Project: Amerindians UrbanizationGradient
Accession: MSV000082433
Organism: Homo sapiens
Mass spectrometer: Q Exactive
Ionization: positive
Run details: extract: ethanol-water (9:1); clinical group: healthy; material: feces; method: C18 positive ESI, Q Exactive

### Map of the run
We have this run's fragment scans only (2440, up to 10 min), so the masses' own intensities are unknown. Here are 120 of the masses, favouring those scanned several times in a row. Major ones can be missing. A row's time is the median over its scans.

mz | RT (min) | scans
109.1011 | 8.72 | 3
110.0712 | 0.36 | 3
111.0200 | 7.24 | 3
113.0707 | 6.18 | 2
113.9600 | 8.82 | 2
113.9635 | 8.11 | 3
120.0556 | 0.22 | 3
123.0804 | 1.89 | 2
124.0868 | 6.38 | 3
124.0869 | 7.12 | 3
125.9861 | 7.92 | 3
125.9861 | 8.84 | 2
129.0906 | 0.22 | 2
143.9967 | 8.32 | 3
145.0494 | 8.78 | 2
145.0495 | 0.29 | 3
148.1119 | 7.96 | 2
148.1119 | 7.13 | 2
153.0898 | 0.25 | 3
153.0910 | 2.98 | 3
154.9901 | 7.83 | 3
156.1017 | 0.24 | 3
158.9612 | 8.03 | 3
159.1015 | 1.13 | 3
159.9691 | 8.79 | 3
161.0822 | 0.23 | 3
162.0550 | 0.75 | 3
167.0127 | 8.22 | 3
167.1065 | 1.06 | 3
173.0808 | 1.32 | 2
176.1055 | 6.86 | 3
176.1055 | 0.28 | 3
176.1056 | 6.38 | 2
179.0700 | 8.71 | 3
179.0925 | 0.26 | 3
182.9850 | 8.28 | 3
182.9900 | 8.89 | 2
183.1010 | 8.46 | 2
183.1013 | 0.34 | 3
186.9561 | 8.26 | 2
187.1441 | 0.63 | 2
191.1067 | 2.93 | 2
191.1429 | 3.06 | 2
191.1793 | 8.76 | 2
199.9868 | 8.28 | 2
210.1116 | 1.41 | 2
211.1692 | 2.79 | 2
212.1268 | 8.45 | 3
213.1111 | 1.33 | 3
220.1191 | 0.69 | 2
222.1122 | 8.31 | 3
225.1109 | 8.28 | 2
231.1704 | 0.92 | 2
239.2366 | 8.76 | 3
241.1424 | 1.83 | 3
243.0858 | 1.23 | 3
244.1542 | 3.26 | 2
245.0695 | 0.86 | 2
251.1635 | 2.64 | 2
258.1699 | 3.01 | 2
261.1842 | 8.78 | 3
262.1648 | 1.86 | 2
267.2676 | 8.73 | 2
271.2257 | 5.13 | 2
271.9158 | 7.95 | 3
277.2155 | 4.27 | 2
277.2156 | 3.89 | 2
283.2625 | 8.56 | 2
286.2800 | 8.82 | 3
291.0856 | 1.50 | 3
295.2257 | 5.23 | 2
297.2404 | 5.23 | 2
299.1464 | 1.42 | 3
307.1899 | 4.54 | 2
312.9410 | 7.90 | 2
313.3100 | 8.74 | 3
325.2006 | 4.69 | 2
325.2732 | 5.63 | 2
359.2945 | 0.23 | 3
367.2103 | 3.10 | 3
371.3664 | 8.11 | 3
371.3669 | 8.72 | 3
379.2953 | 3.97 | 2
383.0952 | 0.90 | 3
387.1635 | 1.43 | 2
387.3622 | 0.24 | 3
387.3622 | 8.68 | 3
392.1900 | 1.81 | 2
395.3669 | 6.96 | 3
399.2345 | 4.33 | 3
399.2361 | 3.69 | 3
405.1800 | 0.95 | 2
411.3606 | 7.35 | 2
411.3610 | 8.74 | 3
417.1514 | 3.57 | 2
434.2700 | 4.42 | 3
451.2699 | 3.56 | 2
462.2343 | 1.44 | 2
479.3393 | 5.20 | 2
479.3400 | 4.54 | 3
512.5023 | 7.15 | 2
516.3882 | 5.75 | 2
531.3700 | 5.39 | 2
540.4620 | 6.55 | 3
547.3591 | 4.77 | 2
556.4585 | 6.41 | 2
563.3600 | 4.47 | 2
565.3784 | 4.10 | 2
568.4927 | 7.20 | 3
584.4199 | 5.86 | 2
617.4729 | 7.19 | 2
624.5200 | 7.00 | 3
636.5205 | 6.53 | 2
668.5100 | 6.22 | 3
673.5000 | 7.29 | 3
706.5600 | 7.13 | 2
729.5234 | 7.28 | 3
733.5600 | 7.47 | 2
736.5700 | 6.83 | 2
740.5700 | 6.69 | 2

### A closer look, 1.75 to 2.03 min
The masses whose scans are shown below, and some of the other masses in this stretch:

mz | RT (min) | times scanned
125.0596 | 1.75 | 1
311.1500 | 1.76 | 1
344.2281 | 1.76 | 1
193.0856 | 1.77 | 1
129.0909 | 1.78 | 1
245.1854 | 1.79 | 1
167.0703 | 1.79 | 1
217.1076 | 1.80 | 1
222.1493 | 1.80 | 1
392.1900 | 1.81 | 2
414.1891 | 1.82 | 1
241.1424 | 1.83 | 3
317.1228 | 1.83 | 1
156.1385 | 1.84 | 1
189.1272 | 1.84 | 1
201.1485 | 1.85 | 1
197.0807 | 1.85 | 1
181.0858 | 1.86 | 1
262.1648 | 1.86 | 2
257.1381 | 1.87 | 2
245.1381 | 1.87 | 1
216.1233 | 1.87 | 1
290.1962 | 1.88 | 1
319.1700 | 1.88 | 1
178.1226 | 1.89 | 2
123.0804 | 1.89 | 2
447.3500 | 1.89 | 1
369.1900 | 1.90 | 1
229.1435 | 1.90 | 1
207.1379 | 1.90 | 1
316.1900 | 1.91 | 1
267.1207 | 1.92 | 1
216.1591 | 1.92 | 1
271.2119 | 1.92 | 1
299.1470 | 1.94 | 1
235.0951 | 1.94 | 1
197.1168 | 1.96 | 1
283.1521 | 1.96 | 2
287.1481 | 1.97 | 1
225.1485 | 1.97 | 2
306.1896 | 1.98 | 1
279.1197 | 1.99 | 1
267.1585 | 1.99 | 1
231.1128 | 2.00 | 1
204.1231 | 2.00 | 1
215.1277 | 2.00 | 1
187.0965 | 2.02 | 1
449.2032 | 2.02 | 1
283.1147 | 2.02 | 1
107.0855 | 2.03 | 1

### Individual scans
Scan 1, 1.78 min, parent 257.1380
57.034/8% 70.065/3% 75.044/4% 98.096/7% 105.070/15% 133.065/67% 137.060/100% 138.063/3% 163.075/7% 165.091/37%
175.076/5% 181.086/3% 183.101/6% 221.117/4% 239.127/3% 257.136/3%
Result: Ion formula C13H21O5+; adduct and structure open. (p = 1.00).
Peaks:
  m/z 57.034 C3H5O+
  m/z 75.044 C3H7O2+
  m/z 105.070 C8H9+
  m/z 133.065 C9H9O+
  m/z 137.060 C8H9O2+
  m/z 163.075 C10H11O2+
  m/z 165.091 C10H13O2+ (C3H8O3 lost)
  m/z 175.076 C11H11O2+
  m/z 183.101 C10H15O3+ (C3H6O2 lost)
  m/z 257.136 precursor

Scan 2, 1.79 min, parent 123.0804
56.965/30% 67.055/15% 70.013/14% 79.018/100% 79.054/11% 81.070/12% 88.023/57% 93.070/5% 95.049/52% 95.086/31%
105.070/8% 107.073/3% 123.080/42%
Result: Likely formula C8H10O ([M+H]+, ion C8H11O+). (p = 0.95).
Peaks:
  m/z 67.055 C5H7+ (C3H4O lost)
  m/z 79.018 C5H3O+ (C3H8 lost)
  m/z 79.054 C6H7+ (C2H4O lost)
  m/z 81.070 C6H9+ (C2H2O lost)
  m/z 93.070 C7H9+ (CH2O lost)
  m/z 95.049 C6H7O+ (C2H4 lost)
  m/z 95.086 C7H11+ (CO lost)
  m/z 105.070 C8H9+ (H2O lost)

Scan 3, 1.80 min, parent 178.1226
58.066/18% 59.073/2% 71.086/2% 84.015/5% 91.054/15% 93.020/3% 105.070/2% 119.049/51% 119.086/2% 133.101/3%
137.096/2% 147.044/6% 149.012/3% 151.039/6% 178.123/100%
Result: Ion formula C11H16NO+; adduct and structure open. (p = 1.00).
Peaks:
  m/z 58.066 C3H8N+
  m/z 71.086 C5H11+
  m/z 91.054 C7H7+ (C4H9NO lost)
  m/z 119.049 C8H7O+ (C3H9N lost)
  m/z 119.086 C9H11+ (C2H5NO lost)
  m/z 178.123 precursor
Chance of each structure for C11H16NO [M]+:
  (2-formylphenyl)methyl-trimethylazanium, C[N+](C)(C)Cc1ccccc1C=O 0.16
  trimethyl(phenacyl)azanium, C[N+](C)(C)CC(=O)c1ccccc1 0.09
  (3-formylphenyl)methyl-trimethylazanium, C[N+](C)(C)Cc1cccc(C=O)c1 0.06
  not listed 0.69

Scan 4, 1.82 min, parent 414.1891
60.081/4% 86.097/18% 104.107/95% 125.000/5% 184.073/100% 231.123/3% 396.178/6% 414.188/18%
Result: Tentatively the lipid LPC 8:1;O2 (C16H32NO9P, [M+H]+). (p = 0.68).
Peaks:
  m/z 60.081 C3H10N+
  m/z 86.097 C5H12N+
  m/z 104.107 C5H14NO+
  m/z 125.000 C2H6O4P+
  m/z 184.073 C5H15NO4P+
  m/z 396.178 C16H31NO8P+ (H2O lost)
  m/z 414.188 precursor

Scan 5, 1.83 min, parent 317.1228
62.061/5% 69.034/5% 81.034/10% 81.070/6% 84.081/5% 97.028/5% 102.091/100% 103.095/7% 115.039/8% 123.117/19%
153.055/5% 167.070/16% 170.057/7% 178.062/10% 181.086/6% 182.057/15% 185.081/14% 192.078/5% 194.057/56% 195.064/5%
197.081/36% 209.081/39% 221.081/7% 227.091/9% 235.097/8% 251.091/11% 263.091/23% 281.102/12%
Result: Likely formula C14H20O8 ([M+H]+, ion C14H21O8+). (p = 0.96).
Peaks:
  m/z 69.034 C4H5O+
  m/z 81.034 C5H5O+
  m/z 81.070 C6H9+
  m/z 97.028 C5H5O2+
  m/z 115.039 C5H7O3+
  m/z 123.117 C9H15+
  m/z 153.055 C8H9O3+
  m/z 167.070 C9H11O3+
  m/z 178.062 C10H10O3+•
  m/z 181.086 C10H13O3+
  m/z 182.057 C9H10O4+•
  m/z 185.081 C9H13O4+
  m/z 194.057 C10H10O4+•
  m/z 197.081 C10H13O4+
  m/z 209.081 C11H13O4+
  m/z 221.081 C12H13O4+
  m/z 227.091 C11H15O5+ (C3H6O3 lost)
  m/z 235.097 C13H15O4+
  m/z 251.091 C13H15O5+
  m/z 263.091 C14H15O5+ (3 H2O lost)
  m/z 281.102 C14H17O6+ (2 H2O lost)

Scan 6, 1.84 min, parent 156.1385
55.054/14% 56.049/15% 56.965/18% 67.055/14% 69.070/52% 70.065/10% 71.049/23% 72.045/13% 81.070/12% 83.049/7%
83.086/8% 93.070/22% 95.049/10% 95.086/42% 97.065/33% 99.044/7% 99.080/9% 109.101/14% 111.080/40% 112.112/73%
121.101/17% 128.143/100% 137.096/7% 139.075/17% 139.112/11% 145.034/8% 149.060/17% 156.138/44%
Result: Likely formula C9H17NO ([M+H]+, ion C9H18NO+). (p = 0.73).
Peaks:
  m/z 55.054 C4H7+
  m/z 56.049 C3H6N+
  m/z 67.055 C5H7+ (C4H11NO lost)
  m/z 69.070 C5H9+ (C4H9NO lost)
  m/z 70.065 C4H8N+ (C5H10O lost)
  m/z 71.049 C4H7O+ (C5H11N lost)
  m/z 72.045 C3H6NO+ (C6H12 lost)
  m/z 81.070 C6H9+ (C3H9NO lost)
  m/z 83.049 C5H7O+ (C4H11N lost)
  m/z 83.086 C6H11+ (C3H7NO lost)
  m/z 93.070 C7H9+
  m/z 95.086 C7H11+ (C2H7NO lost)
  m/z 97.065 C6H9O+ (C3H9N lost)
  m/z 99.080 C6H11O+ (C3H7N lost)
  m/z 109.101 C8H13+ (CH5NO lost)
  m/z 111.080 C7H11O+ (C2H7N lost)
  m/z 112.112 C7H14N+ (C2H4O lost)
  m/z 128.143 C8H18N+ (CO lost)
  m/z 139.112 C9H15O+ (NH3 lost)
  m/z 156.138 precursor

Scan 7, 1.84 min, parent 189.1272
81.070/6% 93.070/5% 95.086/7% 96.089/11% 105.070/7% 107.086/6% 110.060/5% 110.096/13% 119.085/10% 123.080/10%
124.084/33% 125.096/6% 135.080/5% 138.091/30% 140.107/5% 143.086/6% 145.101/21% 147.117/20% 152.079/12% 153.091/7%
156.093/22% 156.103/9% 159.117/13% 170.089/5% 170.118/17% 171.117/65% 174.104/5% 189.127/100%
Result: Ion formula C13H17O+; adduct and structure open. (p = 1.00).
Peaks:
  m/z 81.070 C6H9+
  m/z 93.070 C7H9+ (C6H8O lost)
  m/z 95.086 C7H11+ (C6H6O lost)
  m/z 105.070 C8H9+ (C5H8O lost)
  m/z 107.086 C8H11+ (C5H6O lost)
  m/z 119.085 C9H11+ (C4H6O lost)
  m/z 135.080 C9H11O+ (C4H6 lost)
  m/z 143.086 C11H11+ (C2H6O lost)
  m/z 145.101 C11H13+ (C2H4O lost)
  m/z 147.117 C11H15+ (C2H2O lost)
  m/z 156.093 C12H12+•
  m/z 159.117 C12H15+ (CH2O lost)
  m/z 171.117 C13H15+ (H2O lost)
  m/z 189.127 precursor

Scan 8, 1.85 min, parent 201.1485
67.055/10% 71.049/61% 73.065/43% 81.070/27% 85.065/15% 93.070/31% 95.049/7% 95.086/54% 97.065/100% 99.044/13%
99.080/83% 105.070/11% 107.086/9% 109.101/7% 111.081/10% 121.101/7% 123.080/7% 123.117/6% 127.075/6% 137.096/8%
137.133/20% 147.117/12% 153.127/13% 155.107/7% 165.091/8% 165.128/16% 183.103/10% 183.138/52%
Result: Likely formula C11H20O3 ([M+H]+, ion C11H21O3+). (p = 0.87).
Peaks:
  m/z 67.055 C5H7+
  m/z 71.049 C4H7O+
  m/z 73.065 C4H9O+
  m/z 81.070 C6H9+
  m/z 85.065 C5H9O+
  m/z 93.070 C7H9+
  m/z 95.049 C6H7O+
  m/z 95.086 C7H11+
  m/z 97.065 C6H9O+
  m/z 99.044 C5H7O2+
  m/z 99.080 C6H11O+
  m/z 105.070 C8H9+
  m/z 107.086 C8H11+
  m/z 109.101 C8H13+ (C3H8O3 lost)
  m/z 111.081 C7H11O+ (C4H10O2 lost)
  m/z 123.117 C9H15+ (C2H6O3 lost)
  m/z 127.075 C7H11O2+ (C4H10O lost)
  m/z 137.096 C9H13O+
  m/z 137.133 C10H17+ (CH2O2 + H2O lost)
  m/z 147.117 C11H15+ (3 H2O lost)
  m/z 153.127 C10H17O+ (CH4O2 lost)
  m/z 155.107 C9H15O2+ (C2H6O lost)
  m/z 165.128 C11H17O+ (2 H2O lost)
  m/z 183.138 C11H19O2+ (H2O lost)

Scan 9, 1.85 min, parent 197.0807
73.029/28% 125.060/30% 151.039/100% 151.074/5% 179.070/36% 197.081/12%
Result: Ion formula C10H13O4+; adduct and structure open. (p = 1.00).
Peaks:
  m/z 73.029 C3H5O2+
  m/z 125.060 C7H9O2+ (C3H4O2 lost)
  m/z 151.039 C8H7O3+ (C2H6O lost)
  m/z 151.074 C9H11O2+ (CH2O2 lost)
  m/z 179.070 C10H11O3+ (H2O lost)
  m/z 197.081 precursor

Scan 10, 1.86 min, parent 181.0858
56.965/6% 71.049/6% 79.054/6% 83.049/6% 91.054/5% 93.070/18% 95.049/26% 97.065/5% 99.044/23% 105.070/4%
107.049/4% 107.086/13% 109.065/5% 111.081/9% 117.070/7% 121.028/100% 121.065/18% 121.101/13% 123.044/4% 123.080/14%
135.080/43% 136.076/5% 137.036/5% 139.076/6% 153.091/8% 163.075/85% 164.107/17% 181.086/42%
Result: Ion formula C10H13O3+; adduct and structure open. (p = 1.00).
Peaks:
  m/z 71.049 C4H7O+
  m/z 79.054 C6H7+
  m/z 83.049 C5H7O+ (C5H6O2 lost)
  m/z 91.054 C7H7+ (C3H6O3 lost)
  m/z 93.070 C7H9+ (C3H4O3 lost)
  m/z 95.049 C6H7O+ (C4H6O2 lost)
  m/z 97.065 C6H9O+ (C4H4O2 lost)
  m/z 99.044 C5H7O2+ (C5H6O lost)
  m/z 105.070 C8H9+ (C2H4O3 lost)
  m/z 107.049 C7H7O+ (C3H6O2 lost)
  m/z 107.086 C8H11+ (C2H2O3 lost)
  m/z 109.065 C7H9O+ (C3H4O2 lost)
  m/z 111.081 C7H11O+ (C3H2O2 lost)
  m/z 117.070 C9H9+ (CH2O2 + H2O lost)
  m/z 121.028 C7H5O2+ (C3H8O lost)
  m/z 121.065 C8H9O+ (C2H4O2 lost)
  m/z 123.044 C7H7O2+ (C3H6O lost)
  m/z 135.080 C9H11O+ (CH2O2 lost)
  m/z 139.076 C8H11O2+ (C2H2O lost)
  m/z 153.091 C9H13O2+ (CO lost)
  m/z 163.075 C10H11O2+ (H2O lost)
  m/z 181.086 precursor

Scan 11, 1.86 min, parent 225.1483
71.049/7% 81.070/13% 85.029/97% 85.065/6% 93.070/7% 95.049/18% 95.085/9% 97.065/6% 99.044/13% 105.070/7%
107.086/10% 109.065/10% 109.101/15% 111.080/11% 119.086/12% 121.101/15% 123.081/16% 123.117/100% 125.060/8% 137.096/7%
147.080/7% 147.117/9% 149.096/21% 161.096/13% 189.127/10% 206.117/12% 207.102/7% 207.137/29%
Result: Ion formula C13H21O3+; adduct and structure open. (p = 1.00).
Peaks:
  m/z 71.049 C4H7O+
  m/z 81.070 C6H9+
  m/z 85.029 C4H5O2+
  m/z 85.065 C5H9O+
  m/z 93.070 C7H9+
  m/z 95.049 C6H7O+
  m/z 95.085 C7H11+
  m/z 97.065 C6H9O+
  m/z 99.044 C5H7O2+
  m/z 105.070 C8H9+
  m/z 107.086 C8H11+
  m/z 109.065 C7H9O+
  m/z 109.101 C8H13+
  m/z 111.080 C7H11O+
  m/z 119.086 C9H11+
  m/z 123.117 C9H15+
  m/z 125.060 C7H9O2+
  m/z 137.096 C9H13O+ (C4H8O2 lost)
  m/z 147.080 C10H11O+
  m/z 147.117 C11H15+ (C2H6O3 lost)
  m/z 149.096 C10H13O+ (C3H8O2 lost)
  m/z 161.096 C11H13O+
  m/z 189.127 C13H17O+ (2 H2O lost)
  m/z 207.137 C13H19O2+ (H2O lost)

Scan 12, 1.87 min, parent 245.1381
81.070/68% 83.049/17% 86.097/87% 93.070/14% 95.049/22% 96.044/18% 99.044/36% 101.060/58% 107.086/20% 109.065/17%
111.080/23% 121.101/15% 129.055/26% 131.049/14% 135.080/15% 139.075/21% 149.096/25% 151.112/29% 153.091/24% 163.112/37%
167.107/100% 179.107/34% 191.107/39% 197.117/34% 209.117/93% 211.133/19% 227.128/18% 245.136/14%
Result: Losses from the precursor: H2O to 227.128, 2 H2O to 209.117, 3 H2O to 191.107. By mass alone: 151.112 C10H15O+, 111.080 C7H11O+, 109.065 C7H9O+, 107.086 C8H11+, 101.060 C5H9O2+, 99.044 C5H7O2+, 96.044 C5H6NO+, 95.049 C6H7O+, 93.070 C7H9+, 86.097 C5H12N+, 83.049 C5H7O+, 81.070 C6H9+. Commonly read as 86.097 (leucine or isoleucine immonium), though other structures fit. Formula: undetermined. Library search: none.

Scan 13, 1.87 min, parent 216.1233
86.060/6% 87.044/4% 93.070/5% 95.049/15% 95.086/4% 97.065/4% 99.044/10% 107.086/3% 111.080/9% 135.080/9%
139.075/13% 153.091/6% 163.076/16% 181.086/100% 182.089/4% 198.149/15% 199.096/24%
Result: Likely formula C10H14O4 ([M+NH4]+, ion C10H18NO4+). (p = 0.98).
Peaks:
  m/z 87.044 C4H7O2+
  m/z 93.070 C7H9+
  m/z 95.049 C6H7O+
  m/z 97.065 C6H9O+
  m/z 99.044 C5H7O2+
  m/z 111.080 C7H11O+
  m/z 135.080 C9H11O+
  m/z 139.075 C8H11O2+ (C2H7NO2 lost)
  m/z 153.091 C9H13O2+ (CH5NO2 lost)
  m/z 163.076 C10H11O2+ (2 H2O + NH3 lost)
  m/z 181.086 C10H13O3+ (H2O + NH3 lost)
  m/z 199.096 C10H15O4+ (NH3 lost)
Chance of each structure for C10H14O4 [M+NH4]+:
  1-(2-methyl-5-oxooxolan-2-yl)pentane-1,4-dione, CC(=O)CCC(=O)C1(C)CCC(=O)O1 0.15
  5-methyl-5-[(5-oxooxolan-2-yl)methyl]oxolan-2-one, CC1(CC2CCC(=O)O2)CCC(=O)O1 0.03
  not listed 0.82

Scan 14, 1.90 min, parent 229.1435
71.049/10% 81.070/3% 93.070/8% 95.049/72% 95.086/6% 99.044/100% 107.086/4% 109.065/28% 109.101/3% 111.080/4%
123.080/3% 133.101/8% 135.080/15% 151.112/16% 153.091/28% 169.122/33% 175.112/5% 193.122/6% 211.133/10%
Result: Likely formula C12H20O4 ([M+H]+, ion C12H21O4+). (p = 0.97).
Peaks:
  m/z 71.049 C4H7O+
  m/z 93.070 C7H9+
  m/z 95.049 C6H7O+
  m/z 95.086 C7H11+
  m/z 99.044 C5H7O2+
  m/z 109.065 C7H9O+
  m/z 111.080 C7H11O+
  m/z 135.080 C9H11O+
  m/z 151.112 C10H15O+ (C2H6O3 lost)
  m/z 153.091 C9H13O2+ (C3H8O2 lost)
  m/z 169.122 C10H17O2+ (C2H4O2 lost)
  m/z 175.112 C12H15O+ (3 H2O lost)
  m/z 193.122 C12H17O2+ (2 H2O lost)
  m/z 211.133 C12H19O3+ (H2O lost)

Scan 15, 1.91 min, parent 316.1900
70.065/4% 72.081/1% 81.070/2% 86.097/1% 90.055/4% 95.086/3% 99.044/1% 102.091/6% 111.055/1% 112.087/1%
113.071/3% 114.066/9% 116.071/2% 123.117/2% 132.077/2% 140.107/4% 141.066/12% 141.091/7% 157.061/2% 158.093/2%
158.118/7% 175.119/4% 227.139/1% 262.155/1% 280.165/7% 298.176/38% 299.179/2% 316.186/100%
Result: By mass alone: 158.118 C8H16NO2+, 116.071 C5H10NO2+, 114.066 C4H8N3O+, 113.071 C5H9N2O+, 102.091 C5H12NO+, 95.086 C7H11+, 90.055 C3H8NO2+, 70.065 C4H8N+. Formula: undetermined. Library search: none.

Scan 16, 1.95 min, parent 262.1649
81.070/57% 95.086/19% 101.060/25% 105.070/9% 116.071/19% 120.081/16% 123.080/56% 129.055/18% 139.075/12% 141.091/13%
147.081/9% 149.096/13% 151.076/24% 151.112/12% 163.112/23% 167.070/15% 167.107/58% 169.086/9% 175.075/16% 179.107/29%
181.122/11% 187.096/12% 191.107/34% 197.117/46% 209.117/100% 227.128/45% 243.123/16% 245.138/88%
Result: Ion formula C12H24NO5+; adduct and structure open. (p = 1.00).
Peaks:
  m/z 81.070 C6H9+
  m/z 95.086 C7H11+
  m/z 101.060 C5H9O2+
  m/z 105.070 C8H9+
  m/z 129.055 C6H9O3+
  m/z 139.075 C8H11O2+
  m/z 141.091 C8H13O2+
  m/z 147.081 C10H11O+
  m/z 149.096 C10H13O+
  m/z 151.076 C9H11O2+
  m/z 151.112 C10H15O+
  m/z 163.112 C11H15O+
  m/z 167.070 C9H11O3+
  m/z 167.107 C10H15O2+
  m/z 169.086 C9H13O3+
  m/z 179.107 C11H15O2+
  m/z 181.122 C11H17O2+
  m/z 187.096 C9H15O4+ (C3H9NO lost)
  m/z 191.107 C12H15O2+
  m/z 197.117 C11H17O3+
  m/z 209.117 C12H17O3+ (2 H2O + NH3 lost)
  m/z 227.128 C12H19O4+ (H2O + NH3 lost)
  m/z 245.138 C12H21O5+ (NH3 lost)

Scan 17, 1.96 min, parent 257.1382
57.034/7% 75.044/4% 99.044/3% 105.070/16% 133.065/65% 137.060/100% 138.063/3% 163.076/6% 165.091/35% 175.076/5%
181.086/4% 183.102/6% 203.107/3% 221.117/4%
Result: Ion formula C13H21O5+; adduct and structure open. (p = 0.99).
Peaks:
  m/z 57.034 C3H5O+
  m/z 75.044 C3H7O2+
  m/z 105.070 C8H9+
  m/z 133.065 C9H9O+
  m/z 137.060 C8H9O2+
  m/z 163.076 C10H11O2+
  m/z 165.091 C10H13O2+ (C3H8O3 lost)
  m/z 175.076 C11H11O2+
  m/z 183.102 C10H15O3+ (C3H6O2 lost)

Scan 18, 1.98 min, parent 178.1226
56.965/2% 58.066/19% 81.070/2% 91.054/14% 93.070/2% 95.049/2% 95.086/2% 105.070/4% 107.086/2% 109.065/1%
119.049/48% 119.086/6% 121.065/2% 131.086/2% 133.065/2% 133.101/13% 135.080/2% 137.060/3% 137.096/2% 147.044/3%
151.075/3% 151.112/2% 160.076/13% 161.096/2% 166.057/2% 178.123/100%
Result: Ion formula C11H16NO+; adduct and structure open. (p = 1.00).
Peaks:
  m/z 58.066 C3H8N+
  m/z 91.054 C7H7+ (C4H9NO lost)
  m/z 93.070 C7H9+ (C4H7NO lost)
  m/z 95.049 C6H7O+ (C5H9N lost)
  m/z 105.070 C8H9+ (C3H7NO lost)
  m/z 119.049 C8H7O+ (C3H9N lost)
  m/z 119.086 C9H11+ (C2H5NO lost)
  m/z 151.112 C10H15O+ (HCN lost)
  m/z 161.096 C11H13O+ (NH3 lost)
  m/z 178.123 precursor
Chance of each structure for C11H16NO [M]+:
  (2-formylphenyl)methyl-trimethylazanium, C[N+](C)(C)Cc1ccccc1C=O 0.16
  trimethyl(phenacyl)azanium, C[N+](C)(C)CC(=O)c1ccccc1 0.09
  (3-formylphenyl)methyl-trimethylazanium, C[N+](C)(C)Cc1cccc(C=O)c1 0.06
  not listed 0.69

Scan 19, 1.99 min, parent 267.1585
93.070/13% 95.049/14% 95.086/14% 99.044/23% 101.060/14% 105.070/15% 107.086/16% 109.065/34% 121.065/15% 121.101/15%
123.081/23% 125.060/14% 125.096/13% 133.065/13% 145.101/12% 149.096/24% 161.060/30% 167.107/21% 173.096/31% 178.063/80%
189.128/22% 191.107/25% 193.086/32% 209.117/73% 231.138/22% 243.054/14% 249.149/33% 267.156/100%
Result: Level 4: C15H23O4+.
Peaks:
  m/z 93.070 C7H9+
  m/z 95.049 C6H7O+
  m/z 95.086 C7H11+
  m/z 99.044 C5H7O2+
  m/z 101.060 C5H9O2+
  m/z 105.070 C8H9+
  m/z 107.086 C8H11+
  m/z 109.065 C7H9O+
  m/z 121.065 C8H9O+
  m/z 125.060 C7H9O2+
  m/z 133.065 C9H9O+
  m/z 145.101 C11H13+
  m/z 149.096 C10H13O+
  m/z 167.107 C10H15O2+
  m/z 173.096 C12H13O+
  m/z 178.063 C10H10O3+•
  m/z 189.128 C13H17O+ (C2H6O3 lost)
  m/z 191.107 C12H15O2+ (C3H8O2 lost)
  m/z 193.086 C11H13O3+ (C4H10O lost)
  m/z 209.117 C12H17O3+ (C3H6O lost)
  m/z 231.138 C15H19O2+ (2 H2O lost)
  m/z 249.149 C15H21O3+ (H2O lost)
  m/z 267.156 precursor

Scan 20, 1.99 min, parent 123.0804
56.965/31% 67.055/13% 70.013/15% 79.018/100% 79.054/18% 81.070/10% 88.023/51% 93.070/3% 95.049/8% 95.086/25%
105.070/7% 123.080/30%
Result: Likely formula C8H10O ([M+H]+, ion C8H11O+). (p = 0.97).
Peaks:
  m/z 67.055 C5H7+ (C3H4O lost)
  m/z 79.018 C5H3O+ (C3H8 lost)
  m/z 79.054 C6H7+ (C2H4O lost)
  m/z 81.070 C6H9+ (C2H2O lost)
  m/z 95.049 C6H7O+ (C2H4 lost)
  m/z 95.086 C7H11+ (CO lost)
  m/z 105.070 C8H9+ (H2O lost)

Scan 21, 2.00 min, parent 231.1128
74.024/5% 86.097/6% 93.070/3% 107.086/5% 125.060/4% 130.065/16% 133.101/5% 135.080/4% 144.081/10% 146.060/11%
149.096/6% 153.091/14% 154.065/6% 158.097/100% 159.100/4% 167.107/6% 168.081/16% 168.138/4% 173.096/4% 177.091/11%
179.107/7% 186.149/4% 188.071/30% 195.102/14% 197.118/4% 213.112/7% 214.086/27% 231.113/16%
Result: Formula C13H14N2O2, ion [M+H]+. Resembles Tetrahydroharman-3-carboxylic acid (c1cccc2c3c([nH]c12)C(C)NC(C(=O)O)C3) but not peak for peak; possibly an isomer.
Peaks:
  m/z 74.024 C2H4NO2+
  m/z 130.065 C9H8N+
  m/z 144.081 C10H10N+ (C3H5NO2 lost)
  m/z 146.060 C9H8NO+ (C4H7NO lost)
  m/z 154.065 C11H8N+ (C2H7NO2 lost)
  m/z 158.097 C11H12N+ (C2H3NO2 lost)
  m/z 168.081 C12H10N+ (CH5NO2 lost)
  m/z 188.071 C11H10NO2+ (C2H5N lost)
  m/z 214.086 C13H12NO2+ (NH3 lost)
  m/z 231.113 precursor

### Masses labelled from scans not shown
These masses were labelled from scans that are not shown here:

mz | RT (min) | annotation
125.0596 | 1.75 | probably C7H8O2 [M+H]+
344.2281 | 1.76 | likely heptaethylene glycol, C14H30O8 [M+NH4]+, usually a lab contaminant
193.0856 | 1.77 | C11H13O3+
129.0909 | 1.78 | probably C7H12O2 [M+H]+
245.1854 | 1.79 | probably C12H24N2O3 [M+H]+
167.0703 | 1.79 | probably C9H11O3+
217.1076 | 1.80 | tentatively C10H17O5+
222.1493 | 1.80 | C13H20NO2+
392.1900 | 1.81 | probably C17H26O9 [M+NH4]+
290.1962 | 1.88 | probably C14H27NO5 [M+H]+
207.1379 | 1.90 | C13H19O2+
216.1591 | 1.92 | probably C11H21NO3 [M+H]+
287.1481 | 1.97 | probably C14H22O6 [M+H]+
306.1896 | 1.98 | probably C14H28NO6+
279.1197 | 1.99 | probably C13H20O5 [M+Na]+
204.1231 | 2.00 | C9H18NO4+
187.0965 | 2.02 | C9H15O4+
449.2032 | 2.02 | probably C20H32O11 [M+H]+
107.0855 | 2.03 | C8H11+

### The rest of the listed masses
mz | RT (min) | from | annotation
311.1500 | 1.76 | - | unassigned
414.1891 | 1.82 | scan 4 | tentatively LPC 8:1;O2, C16H32NO9P [M+H]+
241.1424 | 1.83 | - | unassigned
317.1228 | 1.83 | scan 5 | probably C14H20O8 [M+H]+
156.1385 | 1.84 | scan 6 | probably C9H17NO [M+H]+
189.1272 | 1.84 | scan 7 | C13H17O+
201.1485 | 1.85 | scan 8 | probably C11H20O3 [M+H]+
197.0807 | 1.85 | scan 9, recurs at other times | C10H13O4+ (perhaps background, or a peak's tail)
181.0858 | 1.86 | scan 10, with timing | probably [M+H-H2O]+ of the molecule that gives 216.1233 (C10H14O4)
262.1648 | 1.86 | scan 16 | C12H24NO5+
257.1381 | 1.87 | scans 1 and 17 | C13H21O5+
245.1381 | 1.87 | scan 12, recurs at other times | unassigned (perhaps background, or a peak's tail)
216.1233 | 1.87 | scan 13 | probably C10H14O4 [M+NH4]+
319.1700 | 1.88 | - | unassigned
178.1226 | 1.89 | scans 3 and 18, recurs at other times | C11H16NO+ (perhaps background, or a peak's tail)
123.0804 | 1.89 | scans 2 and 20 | probably C8H10O [M+H]+
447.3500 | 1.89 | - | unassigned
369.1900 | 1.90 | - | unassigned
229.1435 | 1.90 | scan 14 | probably C12H20O4 [M+H]+
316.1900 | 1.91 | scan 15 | unassigned
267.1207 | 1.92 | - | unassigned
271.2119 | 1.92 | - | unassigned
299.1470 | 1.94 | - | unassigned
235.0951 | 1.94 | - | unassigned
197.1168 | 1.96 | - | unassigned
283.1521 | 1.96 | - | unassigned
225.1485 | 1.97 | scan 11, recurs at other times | C13H21O3+ (perhaps background, or a peak's tail)
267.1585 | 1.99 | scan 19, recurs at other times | C15H23O4+ (perhaps background, or a peak's tail)
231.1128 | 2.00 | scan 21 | tentatively Tetrahydroharman-3-carboxylic acid or an isomer, C13H14N2O2 [M+H]+
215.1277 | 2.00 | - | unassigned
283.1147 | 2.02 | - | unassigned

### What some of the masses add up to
- At 1.87 min, 2 masses probably come from one molecule, C10H14O4: 216.1233 [M+NH4]+ and 181.0858 [M+H-H2O]+.